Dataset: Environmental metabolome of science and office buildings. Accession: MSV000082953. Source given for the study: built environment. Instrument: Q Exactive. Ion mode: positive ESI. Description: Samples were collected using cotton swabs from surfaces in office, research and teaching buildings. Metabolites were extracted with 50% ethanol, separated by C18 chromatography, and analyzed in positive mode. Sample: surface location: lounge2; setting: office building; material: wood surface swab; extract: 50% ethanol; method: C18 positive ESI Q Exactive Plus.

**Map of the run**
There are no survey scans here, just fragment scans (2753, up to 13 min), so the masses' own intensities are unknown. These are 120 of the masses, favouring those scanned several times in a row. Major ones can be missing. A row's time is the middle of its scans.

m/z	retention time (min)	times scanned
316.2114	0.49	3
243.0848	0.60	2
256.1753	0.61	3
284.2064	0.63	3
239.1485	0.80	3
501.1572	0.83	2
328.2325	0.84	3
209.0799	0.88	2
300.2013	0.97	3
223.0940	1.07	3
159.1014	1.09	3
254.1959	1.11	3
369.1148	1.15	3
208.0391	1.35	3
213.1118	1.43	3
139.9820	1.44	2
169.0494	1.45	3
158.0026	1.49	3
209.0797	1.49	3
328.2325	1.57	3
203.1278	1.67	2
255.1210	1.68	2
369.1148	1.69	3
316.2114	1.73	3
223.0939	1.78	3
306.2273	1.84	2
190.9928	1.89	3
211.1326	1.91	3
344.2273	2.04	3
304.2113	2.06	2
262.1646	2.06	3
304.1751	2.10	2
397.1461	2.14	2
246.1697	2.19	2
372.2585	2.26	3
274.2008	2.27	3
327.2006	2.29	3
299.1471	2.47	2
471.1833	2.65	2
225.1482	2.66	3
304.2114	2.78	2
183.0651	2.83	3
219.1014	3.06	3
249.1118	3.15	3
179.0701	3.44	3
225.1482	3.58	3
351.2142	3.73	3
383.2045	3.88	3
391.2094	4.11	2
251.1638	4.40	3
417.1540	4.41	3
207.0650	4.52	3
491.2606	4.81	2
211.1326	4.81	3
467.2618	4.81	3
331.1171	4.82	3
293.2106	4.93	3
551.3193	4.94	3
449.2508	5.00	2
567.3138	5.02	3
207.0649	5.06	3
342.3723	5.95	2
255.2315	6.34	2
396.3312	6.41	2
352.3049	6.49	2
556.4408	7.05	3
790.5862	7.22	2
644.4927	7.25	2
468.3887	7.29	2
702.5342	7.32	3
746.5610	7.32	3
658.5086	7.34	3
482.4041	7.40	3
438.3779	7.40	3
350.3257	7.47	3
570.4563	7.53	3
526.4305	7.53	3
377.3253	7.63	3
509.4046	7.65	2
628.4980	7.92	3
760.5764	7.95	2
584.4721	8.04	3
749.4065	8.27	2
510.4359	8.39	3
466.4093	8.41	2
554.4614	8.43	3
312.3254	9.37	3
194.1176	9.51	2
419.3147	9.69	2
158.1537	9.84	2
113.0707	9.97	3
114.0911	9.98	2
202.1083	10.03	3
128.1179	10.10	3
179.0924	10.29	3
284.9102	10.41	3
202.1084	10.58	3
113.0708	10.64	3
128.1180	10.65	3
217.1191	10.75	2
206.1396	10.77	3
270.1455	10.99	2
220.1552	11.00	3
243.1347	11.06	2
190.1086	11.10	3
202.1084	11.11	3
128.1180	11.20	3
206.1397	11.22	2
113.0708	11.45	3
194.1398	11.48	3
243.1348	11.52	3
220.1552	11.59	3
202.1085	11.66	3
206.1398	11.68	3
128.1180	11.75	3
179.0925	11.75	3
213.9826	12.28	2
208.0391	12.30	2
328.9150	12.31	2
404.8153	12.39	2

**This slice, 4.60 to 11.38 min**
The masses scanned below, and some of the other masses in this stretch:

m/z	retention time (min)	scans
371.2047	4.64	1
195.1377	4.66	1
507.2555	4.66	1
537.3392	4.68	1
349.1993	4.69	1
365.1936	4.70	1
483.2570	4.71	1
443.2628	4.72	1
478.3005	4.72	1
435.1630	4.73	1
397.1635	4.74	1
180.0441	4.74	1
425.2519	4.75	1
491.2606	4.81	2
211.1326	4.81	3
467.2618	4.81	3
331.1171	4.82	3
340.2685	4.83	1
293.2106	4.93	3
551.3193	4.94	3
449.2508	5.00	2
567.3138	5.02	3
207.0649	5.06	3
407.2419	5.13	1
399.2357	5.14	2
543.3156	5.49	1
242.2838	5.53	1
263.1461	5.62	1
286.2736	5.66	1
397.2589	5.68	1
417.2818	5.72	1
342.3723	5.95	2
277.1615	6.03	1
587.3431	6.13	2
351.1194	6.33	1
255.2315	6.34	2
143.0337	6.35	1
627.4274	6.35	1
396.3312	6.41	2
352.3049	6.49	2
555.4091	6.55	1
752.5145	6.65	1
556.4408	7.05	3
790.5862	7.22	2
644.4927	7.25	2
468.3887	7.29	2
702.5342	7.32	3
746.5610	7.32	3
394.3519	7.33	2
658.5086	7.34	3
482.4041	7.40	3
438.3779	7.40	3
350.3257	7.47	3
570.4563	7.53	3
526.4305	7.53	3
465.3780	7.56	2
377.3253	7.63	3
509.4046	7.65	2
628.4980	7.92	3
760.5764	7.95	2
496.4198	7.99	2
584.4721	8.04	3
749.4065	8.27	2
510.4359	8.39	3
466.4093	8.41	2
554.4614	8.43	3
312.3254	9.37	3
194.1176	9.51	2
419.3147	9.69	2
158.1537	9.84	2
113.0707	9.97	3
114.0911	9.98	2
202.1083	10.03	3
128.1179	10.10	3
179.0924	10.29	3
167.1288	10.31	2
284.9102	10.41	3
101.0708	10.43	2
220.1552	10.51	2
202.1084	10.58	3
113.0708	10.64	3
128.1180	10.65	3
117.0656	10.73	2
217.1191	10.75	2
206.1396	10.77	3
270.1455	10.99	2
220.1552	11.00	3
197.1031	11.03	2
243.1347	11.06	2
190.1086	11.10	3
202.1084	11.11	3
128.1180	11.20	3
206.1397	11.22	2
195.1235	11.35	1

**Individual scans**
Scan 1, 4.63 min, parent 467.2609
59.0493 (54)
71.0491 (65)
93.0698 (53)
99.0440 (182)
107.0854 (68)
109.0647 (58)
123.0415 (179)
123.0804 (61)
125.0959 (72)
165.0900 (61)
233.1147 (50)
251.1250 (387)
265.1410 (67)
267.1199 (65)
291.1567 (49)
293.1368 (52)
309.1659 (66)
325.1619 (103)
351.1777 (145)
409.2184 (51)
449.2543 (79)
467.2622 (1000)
Tentative composition C23H40NaO8+.
Assigned peaks: 59.0493 C3H7O+ | 71.0491 C4H7O+ | 93.0698 C7H9+ | 99.0440 C5H7O2+ | 107.0854 C8H11+ | 109.0647 C7H9O+ | 123.0415 C5H8NaO2+ | 123.0804 C8H11O+ | 125.0959 C8H13O+ | 165.0900 C10H13O2+ | 233.1147 C12H18NaO3+ | 251.1250 C12H20NaO4+ | 265.1410 C13H22NaO4+ | 267.1199 C12H20NaO5+ | 291.1567 C15H24NaO4+ | 309.1659 C15H26NaO5+ | 325.1619 C15H26NaO6+ | 351.1777 C17H28NaO6+ | 409.2184 C20H34NaO7+ loss of C3H6O | 467.2622 C23H40NaO8+ (precursor)

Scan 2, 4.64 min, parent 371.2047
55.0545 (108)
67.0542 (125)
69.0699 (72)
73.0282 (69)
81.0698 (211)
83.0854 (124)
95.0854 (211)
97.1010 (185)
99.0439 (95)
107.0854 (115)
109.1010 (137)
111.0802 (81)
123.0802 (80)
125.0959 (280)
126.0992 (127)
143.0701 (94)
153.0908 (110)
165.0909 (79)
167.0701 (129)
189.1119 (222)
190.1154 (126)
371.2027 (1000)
Small ions: 165.0909 C10H13O2+, 143.0701 C7H11O3+, 125.0959 C8H13O+, 123.0802 C8H11O+, 111.0802 C7H11O+, 109.1010 C8H13+, 107.0854 C8H11+, 99.0439 C5H7O2+, 97.1010 C7H13+, 95.0854 C7H11+, 83.0854 C6H11+, 81.0698 C6H9+, 73.0282 C3H5O2+, 69.0699 C5H9+, 67.0542 C5H7+, 55.0545 C4H7+. Ranked ion formulas (unconfirmed): C19H31O7+ 0.25. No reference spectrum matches. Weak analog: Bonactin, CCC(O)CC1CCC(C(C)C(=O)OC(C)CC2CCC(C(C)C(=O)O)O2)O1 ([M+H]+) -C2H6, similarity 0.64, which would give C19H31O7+.

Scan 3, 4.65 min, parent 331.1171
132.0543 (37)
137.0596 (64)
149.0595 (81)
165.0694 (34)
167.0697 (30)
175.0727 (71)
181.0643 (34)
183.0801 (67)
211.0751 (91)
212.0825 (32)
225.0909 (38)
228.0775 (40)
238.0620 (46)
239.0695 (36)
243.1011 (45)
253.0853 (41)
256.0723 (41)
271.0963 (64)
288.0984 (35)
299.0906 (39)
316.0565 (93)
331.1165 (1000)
Likely formula C18H18O6 ([M+H]+, ion C18H19O6+).
Chance of each structure for C18H18O6 [M+H]+: COc1cc(C(C=O)=Cc2cc(OC)c(O)c(OC)c2)ccc1O (in silico): 0.08 | Dehydrodiveratraldehyde, COc1cc(C=O)cc(-c2cc(C=O)cc(OC)c2OC)c1OC: 0.03 | none of these: 0.89
Assigned peaks: 137.0596 C8H9O2+ | 149.0595 C9H9O2+ | 165.0694 C13H9+ | 167.0697 C9H11O3+ | 181.0643 C13H9O+ | 183.0801 C13H11O+ | 211.0751 C14H11O2+ | 212.0825 C14H12O2+• | 225.0909 C15H13O2+ | 228.0775 C14H12O3+• | 238.0620 C15H10O3+• | 239.0695 C15H11O3+ loss of C3H8O3 | 243.1011 C15H15O3+ loss of C3H4O3 | 253.0853 C16H13O3+ loss of C2H6O3 | 256.0723 C15H12O4+• | 271.0963 C16H15O4+ loss of C2H4O2 | 288.0984 C16H16O5+• | 299.0906 C17H15O5+ loss of CH4O | 331.1165 C18H19O6+ (precursor)

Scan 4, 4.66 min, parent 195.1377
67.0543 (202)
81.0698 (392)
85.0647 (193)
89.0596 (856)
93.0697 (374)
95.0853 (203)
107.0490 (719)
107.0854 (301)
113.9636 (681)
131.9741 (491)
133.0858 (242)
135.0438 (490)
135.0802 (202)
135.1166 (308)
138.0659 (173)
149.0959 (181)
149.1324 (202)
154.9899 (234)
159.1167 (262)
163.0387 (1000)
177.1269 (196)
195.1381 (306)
Likely formula C12H18O2 ([M+H]+, ion C12H19O2+).
Assigned peaks: 67.0543 C5H7+ | 81.0698 C6H9+ | 85.0647 C5H9O+ | 93.0697 C7H9+ | 95.0853 C7H11+ | 107.0490 C7H7O+ loss of C5H12O | 107.0854 C8H11+ loss of C4H8O2 | 135.0802 C9H11O+ loss of C3H8O | 135.1166 C10H15+ loss of C2H4O2 | 149.0959 C10H13O+ loss of C2H6O | 149.1324 C11H17+ loss of CH2O2 | 159.1167 C12H15+ loss of 2 H2O | 177.1269 C12H17O+ loss of H2O | 195.1381 C12H19O2+ (precursor)

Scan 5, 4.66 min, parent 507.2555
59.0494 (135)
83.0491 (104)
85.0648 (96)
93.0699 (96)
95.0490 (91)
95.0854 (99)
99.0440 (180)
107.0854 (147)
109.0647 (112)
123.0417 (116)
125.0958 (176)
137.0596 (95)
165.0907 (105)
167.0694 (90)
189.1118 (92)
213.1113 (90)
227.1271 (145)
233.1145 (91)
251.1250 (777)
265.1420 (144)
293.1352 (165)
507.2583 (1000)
Likely formula C25H40O9 ([M+Na]+, ion C25H40NaO9+).
Assigned peaks: 59.0494 C3H7O+ | 83.0491 C5H7O+ | 85.0648 C5H9O+ | 93.0699 C7H9+ | 95.0490 C6H7O+ | 95.0854 C7H11+ | 99.0440 C5H7O2+ | 107.0854 C8H11+ | 109.0647 C7H9O+ | 123.0417 C5H8NaO2+ | 125.0958 C8H13O+ | 137.0596 C8H9O2+ | 165.0907 C10H13O2+ | 167.0694 C9H11O3+ | 189.1118 C9H17O4+ | 213.1113 C11H17O4+ | 227.1271 C12H19O4+ | 233.1145 C12H18NaO3+ | 251.1250 C12H20NaO4+ | 293.1352 C14H22NaO5+ | 507.2583 C25H40NaO9+ (precursor)

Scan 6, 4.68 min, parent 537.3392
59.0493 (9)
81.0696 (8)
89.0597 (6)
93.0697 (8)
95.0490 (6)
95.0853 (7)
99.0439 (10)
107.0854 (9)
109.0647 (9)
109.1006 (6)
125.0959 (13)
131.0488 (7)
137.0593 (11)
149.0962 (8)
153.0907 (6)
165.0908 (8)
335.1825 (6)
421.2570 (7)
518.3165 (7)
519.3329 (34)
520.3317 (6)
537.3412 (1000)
Small ions: 149.0962 C10H13O+, 125.0959 C8H13O+, 109.1006 C8H13+, 109.0647 C7H9O+, 107.0854 C8H11+, 99.0439 C5H7O2+, 95.0853 C7H11+, 95.0490 C6H7O+, 93.0697 C7H9+, 89.0597 C4H9O2+, 81.0696 C6H9+, 59.0493 C3H7O+. Formula: undetermined. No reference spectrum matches.

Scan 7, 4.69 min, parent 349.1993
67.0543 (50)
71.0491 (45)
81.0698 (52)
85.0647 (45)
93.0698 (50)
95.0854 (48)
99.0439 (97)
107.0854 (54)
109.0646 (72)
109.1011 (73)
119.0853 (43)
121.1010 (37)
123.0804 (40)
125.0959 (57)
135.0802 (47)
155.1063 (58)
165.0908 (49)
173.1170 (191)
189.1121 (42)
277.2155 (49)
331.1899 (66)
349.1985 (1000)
Tentative composition C20H29O5+. This scan alone may not settle the call.
Assigned peaks: 67.0543 C5H7+ | 71.0491 C4H7O+ | 81.0698 C6H9+ | 85.0647 C5H9O+ | 93.0698 C7H9+ | 95.0854 C7H11+ | 99.0439 C5H7O2+ | 107.0854 C8H11+ | 109.0646 C7H9O+ | 109.1011 C8H13+ | 119.0853 C9H11+ | 121.1010 C9H13+ | 123.0804 C8H11O+ | 125.0959 C8H13O+ | 135.0802 C9H11O+ | 155.1063 C9H15O2+ | 165.0908 C10H13O2+ | 173.1170 C9H17O3+ | 189.1121 C9H17O4+ | 277.2155 C18H29O2+ loss of C2O3 | 331.1899 C20H27O4+ loss of H2O | 349.1985 C20H29O5+ (precursor)

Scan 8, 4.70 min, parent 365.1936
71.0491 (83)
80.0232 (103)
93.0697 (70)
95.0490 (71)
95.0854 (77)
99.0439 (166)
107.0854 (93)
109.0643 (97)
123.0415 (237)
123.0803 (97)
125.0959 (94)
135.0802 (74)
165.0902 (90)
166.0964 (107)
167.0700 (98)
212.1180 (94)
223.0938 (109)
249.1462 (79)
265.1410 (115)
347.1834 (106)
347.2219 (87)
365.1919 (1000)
Tentative composition C18H30NaO6+. This scan alone may not settle the call.
Assigned peaks: 71.0491 C4H7O+ | 93.0697 C7H9+ | 95.0490 C6H7O+ | 95.0854 C7H11+ | 99.0439 C5H7O2+ | 107.0854 C8H11+ | 109.0643 C7H9O+ | 123.0415 C5H8NaO2+ | 123.0803 C8H11O+ | 125.0959 C8H13O+ | 135.0802 C9H11O+ | 165.0902 C10H13O2+ | 167.0700 C9H11O3+ | 223.0938 C10H16NaO4+ | 249.1462 C13H22NaO3+ | 265.1410 C13H22NaO4+ | 347.1834 C18H28NaO5+ loss of H2O | 365.1919 C18H30NaO6+ (precursor)

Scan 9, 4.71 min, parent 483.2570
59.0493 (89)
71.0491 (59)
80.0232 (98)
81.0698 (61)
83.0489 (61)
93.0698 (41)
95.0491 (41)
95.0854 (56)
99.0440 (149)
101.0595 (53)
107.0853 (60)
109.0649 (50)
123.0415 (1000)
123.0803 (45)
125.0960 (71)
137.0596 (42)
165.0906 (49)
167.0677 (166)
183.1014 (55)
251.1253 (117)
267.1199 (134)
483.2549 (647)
Tentative composition C23H40NaO9+.
Assigned peaks: 59.0493 C3H7O+ | 71.0491 C4H7O+ | 81.0698 C6H9+ | 83.0489 C5H7O+ | 93.0698 C7H9+ | 95.0491 C6H7O+ | 95.0854 C7H11+ | 99.0440 C5H7O2+ | 101.0595 C5H9O2+ | 107.0853 C8H11+ | 109.0649 C7H9O+ | 123.0415 C5H8NaO2+ | 123.0803 C8H11O+ | 125.0960 C8H13O+ | 137.0596 C8H9O2+ | 165.0906 C10H13O2+ | 167.0677 C7H12NaO3+ | 183.1014 C10H15O3+ | 251.1253 C12H20NaO4+ | 267.1199 C12H20NaO5+ | 483.2549 C23H40NaO9+ (precursor)

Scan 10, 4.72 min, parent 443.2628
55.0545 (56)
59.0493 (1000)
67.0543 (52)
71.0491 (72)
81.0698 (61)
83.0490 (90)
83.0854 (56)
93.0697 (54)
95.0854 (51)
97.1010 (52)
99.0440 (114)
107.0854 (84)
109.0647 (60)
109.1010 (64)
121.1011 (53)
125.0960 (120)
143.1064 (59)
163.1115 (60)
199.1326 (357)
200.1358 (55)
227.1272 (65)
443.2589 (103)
Tentative composition C23H39O8+. This scan alone may not settle the call.
Assigned peaks: 55.0545 C4H7+ | 59.0493 C3H7O+ | 67.0543 C5H7+ | 71.0491 C4H7O+ | 81.0698 C6H9+ | 83.0490 C5H7O+ | 83.0854 C6H11+ | 93.0697 C7H9+ | 95.0854 C7H11+ | 97.1010 C7H13+ | 99.0440 C5H7O2+ | 107.0854 C8H11+ | 109.0647 C7H9O+ | 109.1010 C8H13+ | 121.1011 C9H13+ | 125.0960 C8H13O+ | 143.1064 C8H15O2+ | 163.1115 C11H15O+ | 199.1326 C11H19O3+ | 227.1272 C12H19O4+ | 443.2589 C23H39O8+ (precursor)

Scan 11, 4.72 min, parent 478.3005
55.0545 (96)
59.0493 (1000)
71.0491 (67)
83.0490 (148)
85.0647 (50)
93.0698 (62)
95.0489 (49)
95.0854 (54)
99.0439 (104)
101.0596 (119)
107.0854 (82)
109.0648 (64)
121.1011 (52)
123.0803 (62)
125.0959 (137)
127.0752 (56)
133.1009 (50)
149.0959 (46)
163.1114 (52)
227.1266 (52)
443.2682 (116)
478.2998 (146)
Likely formula C23H40O9 ([M+NH4]+, ion C23H44NO9+).
Assigned peaks: 55.0545 C4H7+ | 59.0493 C3H7O+ | 71.0491 C4H7O+ | 83.0490 C5H7O+ | 85.0647 C5H9O+ | 93.0698 C7H9+ | 95.0489 C6H7O+ | 95.0854 C7H11+ | 99.0439 C5H7O2+ | 101.0596 C5H9O2+ | 107.0854 C8H11+ | 109.0648 C7H9O+ | 121.1011 C9H13+ | 123.0803 C8H11O+ | 125.0959 C8H13O+ | 127.0752 C7H11O2+ | 133.1009 C10H13+ | 149.0959 C10H13O+ | 163.1114 C11H15O+ | 227.1266 C12H19O4+ | 478.2998 C23H44NO9+ (precursor)

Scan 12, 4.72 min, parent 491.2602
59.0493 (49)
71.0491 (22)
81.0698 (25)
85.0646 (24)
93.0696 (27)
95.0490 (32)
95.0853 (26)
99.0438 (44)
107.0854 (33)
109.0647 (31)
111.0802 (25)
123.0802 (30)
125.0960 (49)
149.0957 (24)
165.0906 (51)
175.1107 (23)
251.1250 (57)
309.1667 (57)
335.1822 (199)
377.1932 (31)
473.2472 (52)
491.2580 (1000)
Likely formula C25H40O8 ([M+Na]+, ion C25H40NaO8+).
Assigned peaks: 59.0493 C3H7O+ | 71.0491 C4H7O+ | 81.0698 C6H9+ | 85.0646 C5H9O+ | 93.0696 C7H9+ | 95.0490 C6H7O+ | 95.0853 C7H11+ | 99.0438 C5H7O2+ | 107.0854 C8H11+ | 109.0647 C7H9O+ | 111.0802 C7H11O+ | 123.0802 C8H11O+ | 125.0960 C8H13O+ | 149.0957 C10H13O+ | 165.0906 C10H13O2+ | 175.1107 C12H15O+ | 251.1250 C12H20NaO4+ | 309.1667 C15H26NaO5+ | 335.1822 C17H28NaO5+ | 377.1932 C19H30NaO6+ | 491.2580 C25H40NaO8+ (precursor)

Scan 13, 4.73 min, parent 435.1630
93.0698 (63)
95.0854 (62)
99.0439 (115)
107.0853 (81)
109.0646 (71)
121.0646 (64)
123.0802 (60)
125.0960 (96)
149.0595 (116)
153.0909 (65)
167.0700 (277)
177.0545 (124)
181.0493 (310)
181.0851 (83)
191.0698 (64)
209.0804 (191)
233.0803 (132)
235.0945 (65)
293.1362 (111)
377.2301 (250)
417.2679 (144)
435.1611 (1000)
Small ions: 153.0909 C9H13O2+, 125.0960 C8H13O+, 123.0802 C8H11O+, 121.0646 C8H9O+, 109.0646 C7H9O+, 107.0853 C8H11+, 99.0439 C5H7O2+, 95.0854 C7H11+, 93.0698 C7H9+. Formula: undetermined. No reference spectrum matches.

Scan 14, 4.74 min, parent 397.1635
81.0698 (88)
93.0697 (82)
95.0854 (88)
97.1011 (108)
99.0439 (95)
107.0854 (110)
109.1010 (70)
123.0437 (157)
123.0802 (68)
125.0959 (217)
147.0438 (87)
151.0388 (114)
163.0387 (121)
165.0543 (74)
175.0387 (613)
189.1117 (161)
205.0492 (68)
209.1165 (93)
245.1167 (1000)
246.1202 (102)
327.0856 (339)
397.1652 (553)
Tentative composition C23H25O6+.
Assigned peaks: 81.0698 C6H9+ | 93.0697 C7H9+ | 95.0854 C7H11+ | 97.1011 C7H13+ | 99.0439 C5H7O2+ | 107.0854 C8H11+ | 109.1010 C8H13+ | 123.0437 C7H7O2+ | 123.0802 C8H11O+ | 125.0959 C8H13O+ | 147.0438 C9H7O2+ | 151.0388 C8H7O3+ | 163.0387 C9H7O3+ | 165.0543 C9H9O3+ | 175.0387 C10H7O3+ | 189.1117 C9H17O4+ | 205.0492 C11H9O4+ | 209.1165 C12H17O3+ | 245.1167 C15H17O3+ | 327.0856 C18H15O6+ loss of C5H10 | 397.1652 C23H25O6+ (precursor)

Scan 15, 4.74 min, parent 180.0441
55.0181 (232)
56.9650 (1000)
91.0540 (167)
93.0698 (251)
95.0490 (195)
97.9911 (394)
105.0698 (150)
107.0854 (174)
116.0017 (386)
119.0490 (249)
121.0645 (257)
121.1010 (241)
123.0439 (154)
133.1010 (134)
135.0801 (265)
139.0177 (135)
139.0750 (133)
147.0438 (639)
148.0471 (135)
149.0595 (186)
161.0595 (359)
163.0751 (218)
Probably not a sample metabolite as such: calcium adduct ion, CaC6H10N3O+. This scan alone may not settle the call.

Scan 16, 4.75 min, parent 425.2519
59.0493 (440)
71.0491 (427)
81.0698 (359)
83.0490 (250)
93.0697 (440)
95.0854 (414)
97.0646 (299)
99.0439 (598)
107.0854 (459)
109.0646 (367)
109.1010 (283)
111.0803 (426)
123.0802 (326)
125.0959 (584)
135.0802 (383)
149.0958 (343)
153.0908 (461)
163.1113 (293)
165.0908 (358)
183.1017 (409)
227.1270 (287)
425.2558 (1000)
Tentative composition C23H37O7+. Another ion of the same compound would help confirm this.
Assigned peaks: 59.0493 C3H7O+ | 71.0491 C4H7O+ | 81.0698 C6H9+ | 83.0490 C5H7O+ | 93.0697 C7H9+ | 95.0854 C7H11+ | 97.0646 C6H9O+ | 99.0439 C5H7O2+ | 107.0854 C8H11+ | 109.0646 C7H9O+ | 109.1010 C8H13+ | 111.0803 C7H11O+ | 123.0802 C8H11O+ | 125.0959 C8H13O+ | 135.0802 C9H11O+ | 149.0958 C10H13O+ | 153.0908 C9H13O2+ | 163.1113 C11H15O+ | 165.0908 C10H13O2+ | 183.1017 C10H15O3+ | 227.1270 C12H19O4+ | 425.2558 C23H37O7+ (precursor)

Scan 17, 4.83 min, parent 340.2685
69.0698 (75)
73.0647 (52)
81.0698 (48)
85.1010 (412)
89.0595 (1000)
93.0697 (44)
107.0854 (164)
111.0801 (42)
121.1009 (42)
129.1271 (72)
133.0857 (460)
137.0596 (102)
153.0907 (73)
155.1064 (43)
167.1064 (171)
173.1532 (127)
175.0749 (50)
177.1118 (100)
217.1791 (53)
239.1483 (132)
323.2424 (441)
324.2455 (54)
Likely formula C16H34O6 ([M+NH4]+, ion C16H38NO6+). Likely class: Organooxygen compounds.
Assigned peaks: 69.0698 C5H9+ | 73.0647 C4H9O+ | 81.0698 C6H9+ | 85.1010 C6H13+ | 89.0595 C4H9O2+ | 93.0697 C7H9+ | 107.0854 C8H11+ | 111.0801 C7H11O+ | 121.1009 C9H13+ | 129.1271 C8H17O+ | 133.0857 C6H13O3+ | 137.0596 C8H9O2+ | 153.0907 C9H13O2+ | 155.1064 C9H15O2+ | 167.1064 C10H15O2+ | 173.1532 C10H21O2+ | 177.1118 C8H17O4+ | 239.1483 C10H23O6+ | 323.2424 C16H35O6+ loss of NH3

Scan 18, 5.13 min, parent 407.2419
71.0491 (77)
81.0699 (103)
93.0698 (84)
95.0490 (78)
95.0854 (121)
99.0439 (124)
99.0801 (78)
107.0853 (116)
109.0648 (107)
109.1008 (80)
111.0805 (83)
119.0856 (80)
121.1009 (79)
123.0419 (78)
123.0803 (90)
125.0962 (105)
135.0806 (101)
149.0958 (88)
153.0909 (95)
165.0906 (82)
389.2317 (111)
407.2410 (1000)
Likely formula C23H34O6 ([M+H]+, ion C23H35O6+).
Assigned peaks: 71.0491 C4H7O+ | 81.0699 C6H9+ | 93.0698 C7H9+ | 95.0490 C6H7O+ | 95.0854 C7H11+ | 99.0439 C5H7O2+ | 99.0801 C6H11O+ | 107.0853 C8H11+ | 109.0648 C7H9O+ | 109.1008 C8H13+ | 111.0805 C7H11O+ | 119.0856 C9H11+ | 121.1009 C9H13+ | 123.0803 C8H11O+ | 125.0962 C8H13O+ | 135.0806 C9H11O+ | 149.0958 C10H13O+ | 153.0909 C9H13O2+ | 165.0906 C10H13O2+ | 389.2317 C23H33O5+ loss of H2O | 407.2410 C23H35O6+ (precursor)

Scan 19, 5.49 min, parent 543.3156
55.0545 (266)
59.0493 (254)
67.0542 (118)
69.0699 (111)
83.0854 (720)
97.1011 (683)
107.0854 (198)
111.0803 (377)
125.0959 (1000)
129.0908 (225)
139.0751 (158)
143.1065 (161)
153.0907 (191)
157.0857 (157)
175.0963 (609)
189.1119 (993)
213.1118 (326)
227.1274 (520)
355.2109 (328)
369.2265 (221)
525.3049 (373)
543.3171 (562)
Tentative composition C28H47O10+.
Assigned peaks: 55.0545 C4H7+ | 59.0493 C3H7O+ | 67.0542 C5H7+ | 69.0699 C5H9+ | 83.0854 C6H11+ | 97.1011 C7H13+ | 107.0854 C8H11+ | 111.0803 C7H11O+ | 125.0959 C8H13O+ | 129.0908 C7H13O2+ | 139.0751 C8H11O2+ | 143.1065 C8H15O2+ | 153.0907 C9H13O2+ | 157.0857 C8H13O3+ | 175.0963 C8H15O4+ | 189.1119 C9H17O4+ | 213.1118 C11H17O4+ | 227.1274 C12H19O4+ | 355.2109 C19H31O6+ | 369.2265 C20H33O6+ | 525.3049 C28H45O9+ loss of H2O | 543.3171 C28H47O10+ (precursor)

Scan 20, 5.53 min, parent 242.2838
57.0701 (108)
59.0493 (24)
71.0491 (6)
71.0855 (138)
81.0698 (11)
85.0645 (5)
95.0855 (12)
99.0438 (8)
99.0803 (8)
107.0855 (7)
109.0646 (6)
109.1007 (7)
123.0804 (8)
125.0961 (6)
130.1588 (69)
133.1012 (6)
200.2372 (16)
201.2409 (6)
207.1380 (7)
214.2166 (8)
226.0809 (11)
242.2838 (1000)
Ion formula C16H36N+; adduct and structure open.
Assigned peaks: 57.0701 C4H9+ | 71.0855 C5H11+ | 130.1588 C8H20N+ | 200.2372 C13H30N+ loss of C3H6 | 242.2838 C16H36N+ (precursor)

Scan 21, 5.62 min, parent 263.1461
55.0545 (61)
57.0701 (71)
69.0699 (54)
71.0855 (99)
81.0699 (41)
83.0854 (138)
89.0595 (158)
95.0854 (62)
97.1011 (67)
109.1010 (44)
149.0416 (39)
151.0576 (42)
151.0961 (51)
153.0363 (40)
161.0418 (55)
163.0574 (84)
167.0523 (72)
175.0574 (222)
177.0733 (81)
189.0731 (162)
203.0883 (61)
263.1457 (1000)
Ion formula C16H23OS+; adduct and structure open.
Assigned peaks: 55.0545 C4H7+ | 57.0701 C4H9+ | 69.0699 C5H9+ | 71.0855 C5H11+ | 81.0699 C6H9+ | 83.0854 C6H11+ | 95.0854 C7H11+ | 97.1011 C7H13+ | 109.1010 C8H13+ | 149.0416 C9H9S+ | 151.0576 C9H11S+ | 153.0363 C8H9OS+ | 161.0418 C10H9S+ | 163.0574 C10H11S+ | 167.0523 C9H11OS+ loss of C7H12 | 175.0574 C11H11S+ loss of C5H12O | 177.0733 C11H13S+ loss of C5H10O | 189.0731 C12H13S+ loss of C4H10O | 203.0883 C13H15S+ loss of C3H8O | 263.1457 C16H23OS+ (precursor)

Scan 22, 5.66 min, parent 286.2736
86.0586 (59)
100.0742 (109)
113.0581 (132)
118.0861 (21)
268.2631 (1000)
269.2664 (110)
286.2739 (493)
Likely formula C17H35NO2 ([M+H]+, ion C17H36NO2+). This scan alone may not settle the call.
Assigned peaks: 268.2631 C17H34NO+ loss of H2O | 286.2739 C17H36NO2+ (precursor)

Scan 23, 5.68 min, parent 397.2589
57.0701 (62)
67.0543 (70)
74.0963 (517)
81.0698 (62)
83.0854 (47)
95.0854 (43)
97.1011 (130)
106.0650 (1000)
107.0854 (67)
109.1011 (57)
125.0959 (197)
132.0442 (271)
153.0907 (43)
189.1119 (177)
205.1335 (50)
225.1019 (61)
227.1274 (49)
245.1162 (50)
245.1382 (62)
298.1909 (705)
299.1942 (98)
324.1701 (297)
Likely formula C23H32N4O2 ([M+H]+, ion C23H33N4O2+). Likely class: Benzene and substituted derivatives.
Chance of each structure for C23H32N4O2 [M+H]+: CCCCNC(=O)Nc1ccc(Cc2ccc(NC(=O)NCCCC)cc2)cc1: 0.52 | CC(C)CNC(=O)Nc1ccc(Cc2ccc(NC(=O)NCC(C)C)cc2)cc1: 0.13 | none of these: 0.35
Assigned peaks: 57.0701 C4H9+ | 67.0543 C5H7+ | 74.0963 C4H12N+ | 81.0698 C6H9+ | 83.0854 C6H11+ | 95.0854 C7H11+ | 97.1011 C7H13+ | 106.0650 C7H8N+ | 107.0854 C8H11+ | 109.1011 C8H13+ | 125.0959 C8H13O+ | 132.0442 C8H6NO+ | 153.0907 C9H13O2+ | 205.1335 C12H17N2O+ | 225.1019 C14H13N2O+ | 298.1909 C18H24N3O+ loss of C5H9NO | 324.1701 C19H22N3O2+ loss of C4H11N

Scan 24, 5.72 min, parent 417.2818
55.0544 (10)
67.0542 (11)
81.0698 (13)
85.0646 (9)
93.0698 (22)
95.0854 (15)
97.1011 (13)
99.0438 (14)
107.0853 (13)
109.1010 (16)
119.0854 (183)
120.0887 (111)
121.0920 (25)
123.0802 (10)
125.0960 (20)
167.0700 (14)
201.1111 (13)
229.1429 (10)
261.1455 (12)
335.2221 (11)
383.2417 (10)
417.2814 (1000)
Likely formula C20H42O7 ([M+Na]+, ion C20H42NaO7+). Likely class: Organooxygen compounds. Another ion of the same compound would help confirm this.
Assigned peaks: 55.0544 C4H7+ | 67.0542 C5H7+ | 81.0698 C6H9+ | 85.0646 C5H9O+ | 93.0698 C7H9+ | 95.0854 C7H11+ | 97.1011 C7H13+ | 99.0438 C5H7O2+ | 107.0853 C8H11+ | 109.1010 C8H13+ | 119.0854 C9H11+ | 123.0802 C8H11O+ | 125.0960 C8H13O+ | 167.0700 C9H11O3+ | 201.1111 C10H17O4+ | 229.1429 C12H21O4+ | 417.2814 C20H42NaO7+ (precursor)

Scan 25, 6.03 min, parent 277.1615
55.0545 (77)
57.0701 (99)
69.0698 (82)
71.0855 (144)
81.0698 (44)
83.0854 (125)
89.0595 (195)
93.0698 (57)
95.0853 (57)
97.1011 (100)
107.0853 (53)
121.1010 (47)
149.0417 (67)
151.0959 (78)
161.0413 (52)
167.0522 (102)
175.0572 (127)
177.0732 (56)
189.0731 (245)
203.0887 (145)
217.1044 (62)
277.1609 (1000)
Tentative composition C17H25OS+. This scan alone may not settle the call.
Assigned peaks: 55.0545 C4H7+ | 57.0701 C4H9+ | 69.0698 C5H9+ | 71.0855 C5H11+ | 81.0698 C6H9+ | 83.0854 C6H11+ | 93.0698 C7H9+ | 95.0853 C7H11+ | 97.1011 C7H13+ | 107.0853 C8H11+ | 121.1010 C9H13+ | 149.0417 C9H9S+ | 161.0413 C10H9S+ | 167.0522 C9H11OS+ | 175.0572 C11H11S+ | 177.0732 C11H13S+ | 189.0731 C12H13S+ loss of C5H12O | 203.0887 C13H15S+ loss of C4H10O | 217.1044 C14H17S+ loss of C3H8O | 277.1609 C17H25OS+ (precursor)

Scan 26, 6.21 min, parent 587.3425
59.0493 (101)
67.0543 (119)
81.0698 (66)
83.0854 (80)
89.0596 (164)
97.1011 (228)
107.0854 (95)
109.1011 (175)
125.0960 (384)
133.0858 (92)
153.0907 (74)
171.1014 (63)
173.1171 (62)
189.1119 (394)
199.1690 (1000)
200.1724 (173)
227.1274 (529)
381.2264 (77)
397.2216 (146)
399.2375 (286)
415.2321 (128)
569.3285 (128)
Ion formula C30H51O11+; adduct and structure open. Another ion of the same compound would help confirm this.
Assigned peaks: 59.0493 C3H7O+ | 67.0543 C5H7+ | 81.0698 C6H9+ | 83.0854 C6H11+ | 89.0596 C4H9O2+ | 97.1011 C7H13+ | 107.0854 C8H11+ | 109.1011 C8H13+ | 125.0960 C8H13O+ | 133.0858 C6H13O3+ | 153.0907 C9H13O2+ | 171.1014 C9H15O3+ | 173.1171 C9H17O3+ | 189.1119 C9H17O4+ | 199.1690 C12H23O2+ | 227.1274 C12H19O4+ | 381.2264 C21H33O6+ | 397.2216 C21H33O7+ | 399.2375 C21H35O7+ | 415.2321 C21H35O8+

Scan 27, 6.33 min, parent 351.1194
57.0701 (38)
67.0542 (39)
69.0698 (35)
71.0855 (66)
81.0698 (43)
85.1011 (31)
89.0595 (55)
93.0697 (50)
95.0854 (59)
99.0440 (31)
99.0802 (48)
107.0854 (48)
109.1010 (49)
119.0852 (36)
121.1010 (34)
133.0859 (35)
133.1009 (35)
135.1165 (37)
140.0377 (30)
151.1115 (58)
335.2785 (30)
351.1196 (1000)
Likely formula C19H20O5 ([M+Na]+, ion C19H20NaO5+). Likely class: Benzene and substituted derivatives. Another ion of the same compound would help confirm this.
Assigned peaks: 57.0701 C4H9+ | 67.0542 C5H7+ | 69.0698 C5H9+ | 71.0855 C5H11+ | 81.0698 C6H9+ | 85.1011 C6H13+ | 93.0697 C7H9+ | 95.0854 C7H11+ | 99.0440 C5H7O2+ | 99.0802 C6H11O+ | 107.0854 C8H11+ | 109.1010 C8H13+ | 119.0852 C9H11+ | 121.1010 C9H13+ | 133.1009 C10H13+ | 135.1165 C10H15+ | 151.1115 C10H15O+ | 351.1196 C19H20NaO5+ (precursor)

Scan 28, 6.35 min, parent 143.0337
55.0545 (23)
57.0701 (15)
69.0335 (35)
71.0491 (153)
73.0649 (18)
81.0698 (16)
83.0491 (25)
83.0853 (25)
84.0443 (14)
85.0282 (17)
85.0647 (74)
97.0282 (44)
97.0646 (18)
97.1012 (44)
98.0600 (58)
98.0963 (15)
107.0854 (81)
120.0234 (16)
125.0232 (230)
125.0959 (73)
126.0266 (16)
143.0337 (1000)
Likely formula C6H6O4 ([M+H]+, ion C6H7O4+).
Assigned peaks: 55.0545 C4H7+ loss of C2O4 | 69.0335 C4H5O+ loss of C2H2O3 | 71.0491 C4H7O+ loss of C2O3 | 85.0282 C4H5O2+ loss of C2H2O2 | 97.0282 C5H5O2+ loss of CH2O2 | 125.0232 C6H5O3+ loss of H2O | 143.0337 C6H7O4+ (precursor)

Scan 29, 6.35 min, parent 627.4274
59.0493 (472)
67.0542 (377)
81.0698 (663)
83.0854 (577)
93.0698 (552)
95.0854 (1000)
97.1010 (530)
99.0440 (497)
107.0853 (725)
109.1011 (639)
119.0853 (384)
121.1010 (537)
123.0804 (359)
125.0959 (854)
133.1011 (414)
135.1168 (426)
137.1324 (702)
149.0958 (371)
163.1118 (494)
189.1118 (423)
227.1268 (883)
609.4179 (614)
C35H63O7S+ fits the precursor's mass; [M+H]+ of C35H62O7S. Structure not assigned.
Assigned peaks: 59.0493 C3H7O+ | 67.0542 C5H7+ | 81.0698 C6H9+ | 83.0854 C6H11+ | 93.0698 C7H9+ | 95.0854 C7H11+ | 97.1010 C7H13+ | 99.0440 C5H7O2+ | 107.0853 C8H11+ | 109.1011 C8H13+ | 119.0853 C9H11+ | 121.1010 C9H13+ | 123.0804 C8H11O+ | 125.0959 C8H13O+ | 133.1011 C10H13+ | 135.1168 C10H15+ | 137.1324 C10H17+ | 149.0958 C10H13O+ | 163.1118 C11H15O+ | 189.1118 C9H17O4+ | 227.1268 C12H19O4+ | 609.4179 C35H61O6S+ loss of H2O

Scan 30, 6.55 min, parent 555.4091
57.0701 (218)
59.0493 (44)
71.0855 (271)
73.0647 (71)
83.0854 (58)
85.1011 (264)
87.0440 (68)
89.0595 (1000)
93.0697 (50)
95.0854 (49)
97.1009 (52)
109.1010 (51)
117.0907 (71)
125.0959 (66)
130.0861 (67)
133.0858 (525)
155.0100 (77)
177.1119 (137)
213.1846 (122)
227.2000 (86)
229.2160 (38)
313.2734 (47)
Likely formula C28H58O10 ([M+H]+, ion C28H59O10+). Likely class: Organooxygen compounds.
Chance of each structure for C28H58O10 [M+H]+: CCCCCCCCCCOCCOCCOCCOCCOCCOCCOCCOCCOCCO: 0.52 | CC(C)CCCCCCCOCCOCCOCCOCCOCCOCCOCCOCCOCCO: 0.06 | none of these: 0.42
Assigned peaks: 57.0701 C4H9+ | 59.0493 C3H7O+ | 71.0855 C5H11+ | 73.0647 C4H9O+ | 83.0854 C6H11+ | 85.1011 C6H13+ | 87.0440 C4H7O2+ | 89.0595 C4H9O2+ | 93.0697 C7H9+ | 95.0854 C7H11+ | 97.1009 C7H13+ | 109.1010 C8H13+ | 117.0907 C6H13O2+ | 125.0959 C8H13O+ | 133.0858 C6H13O3+ | 177.1119 C8H17O4+ | 213.1846 C13H25O2+ | 227.2000 C14H27O2+

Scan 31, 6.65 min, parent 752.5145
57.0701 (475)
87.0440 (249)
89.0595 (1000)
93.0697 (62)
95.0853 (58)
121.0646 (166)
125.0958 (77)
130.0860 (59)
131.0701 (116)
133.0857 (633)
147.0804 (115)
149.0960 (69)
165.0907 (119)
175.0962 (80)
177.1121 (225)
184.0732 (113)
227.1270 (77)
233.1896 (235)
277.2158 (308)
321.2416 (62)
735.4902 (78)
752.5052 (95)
Likely formula C38H70O13 ([M+NH4]+, ion C38H74NO13+). Likely class: Benzene and substituted derivatives.
Chance of each structure for C38H70O13 [M+NH4]+: CC(C)(C)CC(C)(C)c1ccc(OCCOCCOCCOCCOCCOCCOCCOCCOCCOCCOCCOCCO)cc1: 0.48 | CCCCCCCCc1ccc(OCCOCCOCCOCCOCCOCCOCCOCCOCCOCCOCCOCCO)cc1: 0.09 | none of these: 0.43
Assigned peaks: 57.0701 C4H9+ | 87.0440 C4H7O2+ | 89.0595 C4H9O2+ | 93.0697 C7H9+ | 95.0853 C7H11+ | 121.0646 C8H9O+ | 125.0958 C8H13O+ | 131.0701 C6H11O3+ | 133.0857 C6H13O3+ | 147.0804 C10H11O+ | 149.0960 C10H13O+ | 165.0907 C10H13O2+ | 175.0962 C8H15O4+ | 177.1121 C8H17O4+ | 227.1270 C12H19O4+ | 233.1896 C16H25O+ | 277.2158 C18H29O2+ | 321.2416 C20H33O3+ | 735.4902 C38H71O13+ loss of NH3

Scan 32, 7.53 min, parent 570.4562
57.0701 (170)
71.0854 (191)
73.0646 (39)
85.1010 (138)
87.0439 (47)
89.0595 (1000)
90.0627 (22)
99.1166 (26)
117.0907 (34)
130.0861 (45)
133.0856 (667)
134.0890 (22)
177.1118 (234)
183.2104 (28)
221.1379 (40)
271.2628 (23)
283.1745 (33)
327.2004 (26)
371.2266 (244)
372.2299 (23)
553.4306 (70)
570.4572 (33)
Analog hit: Polidocanol | CCCCCCCCCCCCOCCOCCOCCOCCOCCOCCOCCOCCOCCO | [M+NH4]+ | delta -30.0106 | -CH2O. Likely C29H60O9, observed as [M+NH4]+. The formula is firmer than the structure.
Assigned peaks: 57.0701 C4H9+ | 71.0854 C5H11+ | 73.0646 C4H9O+ | 85.1010 C6H13+ | 87.0439 C4H7O2+ | 89.0595 C4H9O2+ | 99.1166 C7H15+ | 117.0907 C6H13O2+ | 133.0856 C6H13O3+ | 177.1118 C8H17O4+ | 183.2104 C13H27+ | 221.1379 C10H21O5+ | 271.2628 C17H35O2+ | 283.1745 C12H27O7+ | 327.2004 C14H31O8+ | 553.4306 C29H61O9+ loss of NH3 | 570.4572 C29H64NO9+ (precursor)

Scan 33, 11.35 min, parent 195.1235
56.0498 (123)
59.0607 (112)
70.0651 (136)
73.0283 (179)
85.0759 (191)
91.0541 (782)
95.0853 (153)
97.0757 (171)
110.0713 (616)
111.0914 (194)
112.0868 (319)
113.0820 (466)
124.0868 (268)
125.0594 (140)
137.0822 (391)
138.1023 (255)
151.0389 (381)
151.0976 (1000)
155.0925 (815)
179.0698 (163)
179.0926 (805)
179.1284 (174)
Tentative composition C9H15N4O+. Another ion of the same compound would help confirm this.
Assigned peaks: 56.0498 C3H6N+ | 59.0607 C2H7N2+ | 70.0651 C4H8N+ | 85.0759 C4H9N2+ | 91.0541 C7H7+ | 95.0853 C7H11+ | 97.0757 C5H9N2+ loss of C4H6N2O | 110.0713 C5H8N3+ loss of C4H7NO | 111.0914 C6H11N2+ loss of C3H4N2O | 112.0868 C5H10N3+ loss of C4H5NO | 113.0820 C4H9N4+ loss of C5H6O | 124.0868 C6H10N3+ loss of C3H5NO | 137.0822 C6H9N4+ loss of C3H6O | 138.1023 C7H12N3+ loss of C2H3NO | 151.0976 C7H11N4+ loss of C2H4O | 155.0925 C6H11N4O+ loss of C3H4 | 179.0926 C8H11N4O+ loss of CH4

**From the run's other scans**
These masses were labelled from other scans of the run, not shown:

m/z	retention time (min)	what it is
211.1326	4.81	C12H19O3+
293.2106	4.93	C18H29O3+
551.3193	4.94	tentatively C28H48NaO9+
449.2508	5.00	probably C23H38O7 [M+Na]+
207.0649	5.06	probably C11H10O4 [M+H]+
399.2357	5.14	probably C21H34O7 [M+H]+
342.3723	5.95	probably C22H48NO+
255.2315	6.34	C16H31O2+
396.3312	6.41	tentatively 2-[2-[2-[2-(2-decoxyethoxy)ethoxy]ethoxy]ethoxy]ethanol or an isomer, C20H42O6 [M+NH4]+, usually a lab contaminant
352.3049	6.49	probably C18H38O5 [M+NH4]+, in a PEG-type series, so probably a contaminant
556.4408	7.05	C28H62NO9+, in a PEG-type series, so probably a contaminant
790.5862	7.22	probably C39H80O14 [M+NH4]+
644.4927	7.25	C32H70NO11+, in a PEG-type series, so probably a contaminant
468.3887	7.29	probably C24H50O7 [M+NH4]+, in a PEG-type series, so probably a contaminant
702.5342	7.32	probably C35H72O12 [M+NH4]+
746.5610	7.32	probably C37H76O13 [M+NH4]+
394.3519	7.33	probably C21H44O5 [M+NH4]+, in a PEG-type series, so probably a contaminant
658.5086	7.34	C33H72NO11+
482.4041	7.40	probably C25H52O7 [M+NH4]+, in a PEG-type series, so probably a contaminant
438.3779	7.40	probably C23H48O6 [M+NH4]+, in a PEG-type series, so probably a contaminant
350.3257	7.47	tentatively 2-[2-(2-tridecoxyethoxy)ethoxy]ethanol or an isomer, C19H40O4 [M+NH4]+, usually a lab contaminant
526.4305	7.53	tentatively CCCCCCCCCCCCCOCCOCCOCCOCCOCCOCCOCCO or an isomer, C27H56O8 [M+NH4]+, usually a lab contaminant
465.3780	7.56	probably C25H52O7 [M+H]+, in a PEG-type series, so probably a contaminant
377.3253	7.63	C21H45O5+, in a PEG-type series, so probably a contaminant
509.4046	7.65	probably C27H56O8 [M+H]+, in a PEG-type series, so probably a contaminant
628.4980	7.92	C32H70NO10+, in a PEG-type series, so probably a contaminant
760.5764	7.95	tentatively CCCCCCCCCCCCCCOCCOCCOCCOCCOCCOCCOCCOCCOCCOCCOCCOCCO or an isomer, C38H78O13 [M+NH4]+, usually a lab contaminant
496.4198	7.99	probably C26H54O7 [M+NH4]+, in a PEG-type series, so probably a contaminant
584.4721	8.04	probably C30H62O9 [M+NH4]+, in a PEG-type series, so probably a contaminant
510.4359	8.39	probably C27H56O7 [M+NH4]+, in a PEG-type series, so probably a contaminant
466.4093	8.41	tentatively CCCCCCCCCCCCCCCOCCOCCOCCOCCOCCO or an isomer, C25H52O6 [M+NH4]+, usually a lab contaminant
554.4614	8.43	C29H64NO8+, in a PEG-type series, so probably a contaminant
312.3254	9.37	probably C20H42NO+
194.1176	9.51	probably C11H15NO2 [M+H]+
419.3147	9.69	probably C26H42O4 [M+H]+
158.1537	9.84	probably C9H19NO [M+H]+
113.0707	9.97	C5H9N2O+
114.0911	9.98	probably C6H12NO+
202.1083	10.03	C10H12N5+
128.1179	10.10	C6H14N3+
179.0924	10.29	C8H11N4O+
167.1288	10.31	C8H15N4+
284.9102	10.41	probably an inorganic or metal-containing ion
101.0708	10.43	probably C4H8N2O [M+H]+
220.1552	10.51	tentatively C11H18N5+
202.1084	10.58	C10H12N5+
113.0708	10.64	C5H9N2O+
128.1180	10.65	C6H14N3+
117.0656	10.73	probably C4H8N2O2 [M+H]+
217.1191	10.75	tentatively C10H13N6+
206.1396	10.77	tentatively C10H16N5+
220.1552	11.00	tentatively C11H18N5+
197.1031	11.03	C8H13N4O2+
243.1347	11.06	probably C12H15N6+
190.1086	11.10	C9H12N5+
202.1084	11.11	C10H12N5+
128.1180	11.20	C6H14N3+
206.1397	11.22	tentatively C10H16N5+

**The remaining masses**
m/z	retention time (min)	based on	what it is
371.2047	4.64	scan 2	unknown
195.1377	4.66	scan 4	probably C12H18O2 [M+H]+
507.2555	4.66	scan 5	probably C25H40O9 [M+Na]+
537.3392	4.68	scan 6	unknown
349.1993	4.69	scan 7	tentatively C20H29O5+
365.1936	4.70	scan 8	tentatively C18H30NaO6+
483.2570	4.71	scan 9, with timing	probably [M+Na]+ of the molecule that gives 478.3005 (C23H40O9)
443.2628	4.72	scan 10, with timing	probably [M+H-H2O]+ of the molecule that gives 478.3005 (C23H40O9)
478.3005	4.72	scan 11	probably C23H40O9 [M+NH4]+
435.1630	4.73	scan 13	unknown
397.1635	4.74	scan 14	tentatively C23H25O6+
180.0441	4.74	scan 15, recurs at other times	probably a calcium adduct ion (perhaps background, or a peak's tail)
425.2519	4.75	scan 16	tentatively C23H37O7+
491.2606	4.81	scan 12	probably C25H40O8 [M+Na]+
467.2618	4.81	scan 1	tentatively C23H40NaO8+
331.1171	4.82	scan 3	probably C18H18O6 [M+H]+
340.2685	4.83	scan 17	probably C16H34O6 [M+NH4]+
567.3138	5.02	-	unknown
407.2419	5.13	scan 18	probably C23H34O6 [M+H]+
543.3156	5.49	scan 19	tentatively C28H47O10+
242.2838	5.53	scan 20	C16H36N+
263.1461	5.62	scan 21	C16H23OS+
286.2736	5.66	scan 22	probably C17H35NO2 [M+H]+
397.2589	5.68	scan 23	probably C23H32N4O2 [M+H]+
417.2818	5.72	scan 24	probably C20H42O7 [M+Na]+
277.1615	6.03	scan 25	tentatively C17H25OS+
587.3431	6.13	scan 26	probably C30H51O11+
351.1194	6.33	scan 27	probably C19H20O5 [M+Na]+
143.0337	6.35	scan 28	probably C6H6O4 [M+H]+
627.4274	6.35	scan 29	probably C35H62O7S [M+H]+
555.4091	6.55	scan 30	probably C28H58O10 [M+H]+, in a PEG-type series, so probably a contaminant
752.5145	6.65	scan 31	probably C38H70O13 [M+NH4]+
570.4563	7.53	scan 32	probably C29H60O9 [M+NH4]+, in a PEG-type series, so probably a contaminant
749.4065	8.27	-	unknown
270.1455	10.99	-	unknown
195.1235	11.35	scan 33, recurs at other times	tentatively C9H15N4O+ (perhaps background, or a peak's tail)

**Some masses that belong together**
- At 4.72 min, 3 masses probably come from one molecule, C23H40O9: 478.3005 [M+NH4]+, 483.2570 [M+Na]+ and 443.2628 [M+H-H2O]+.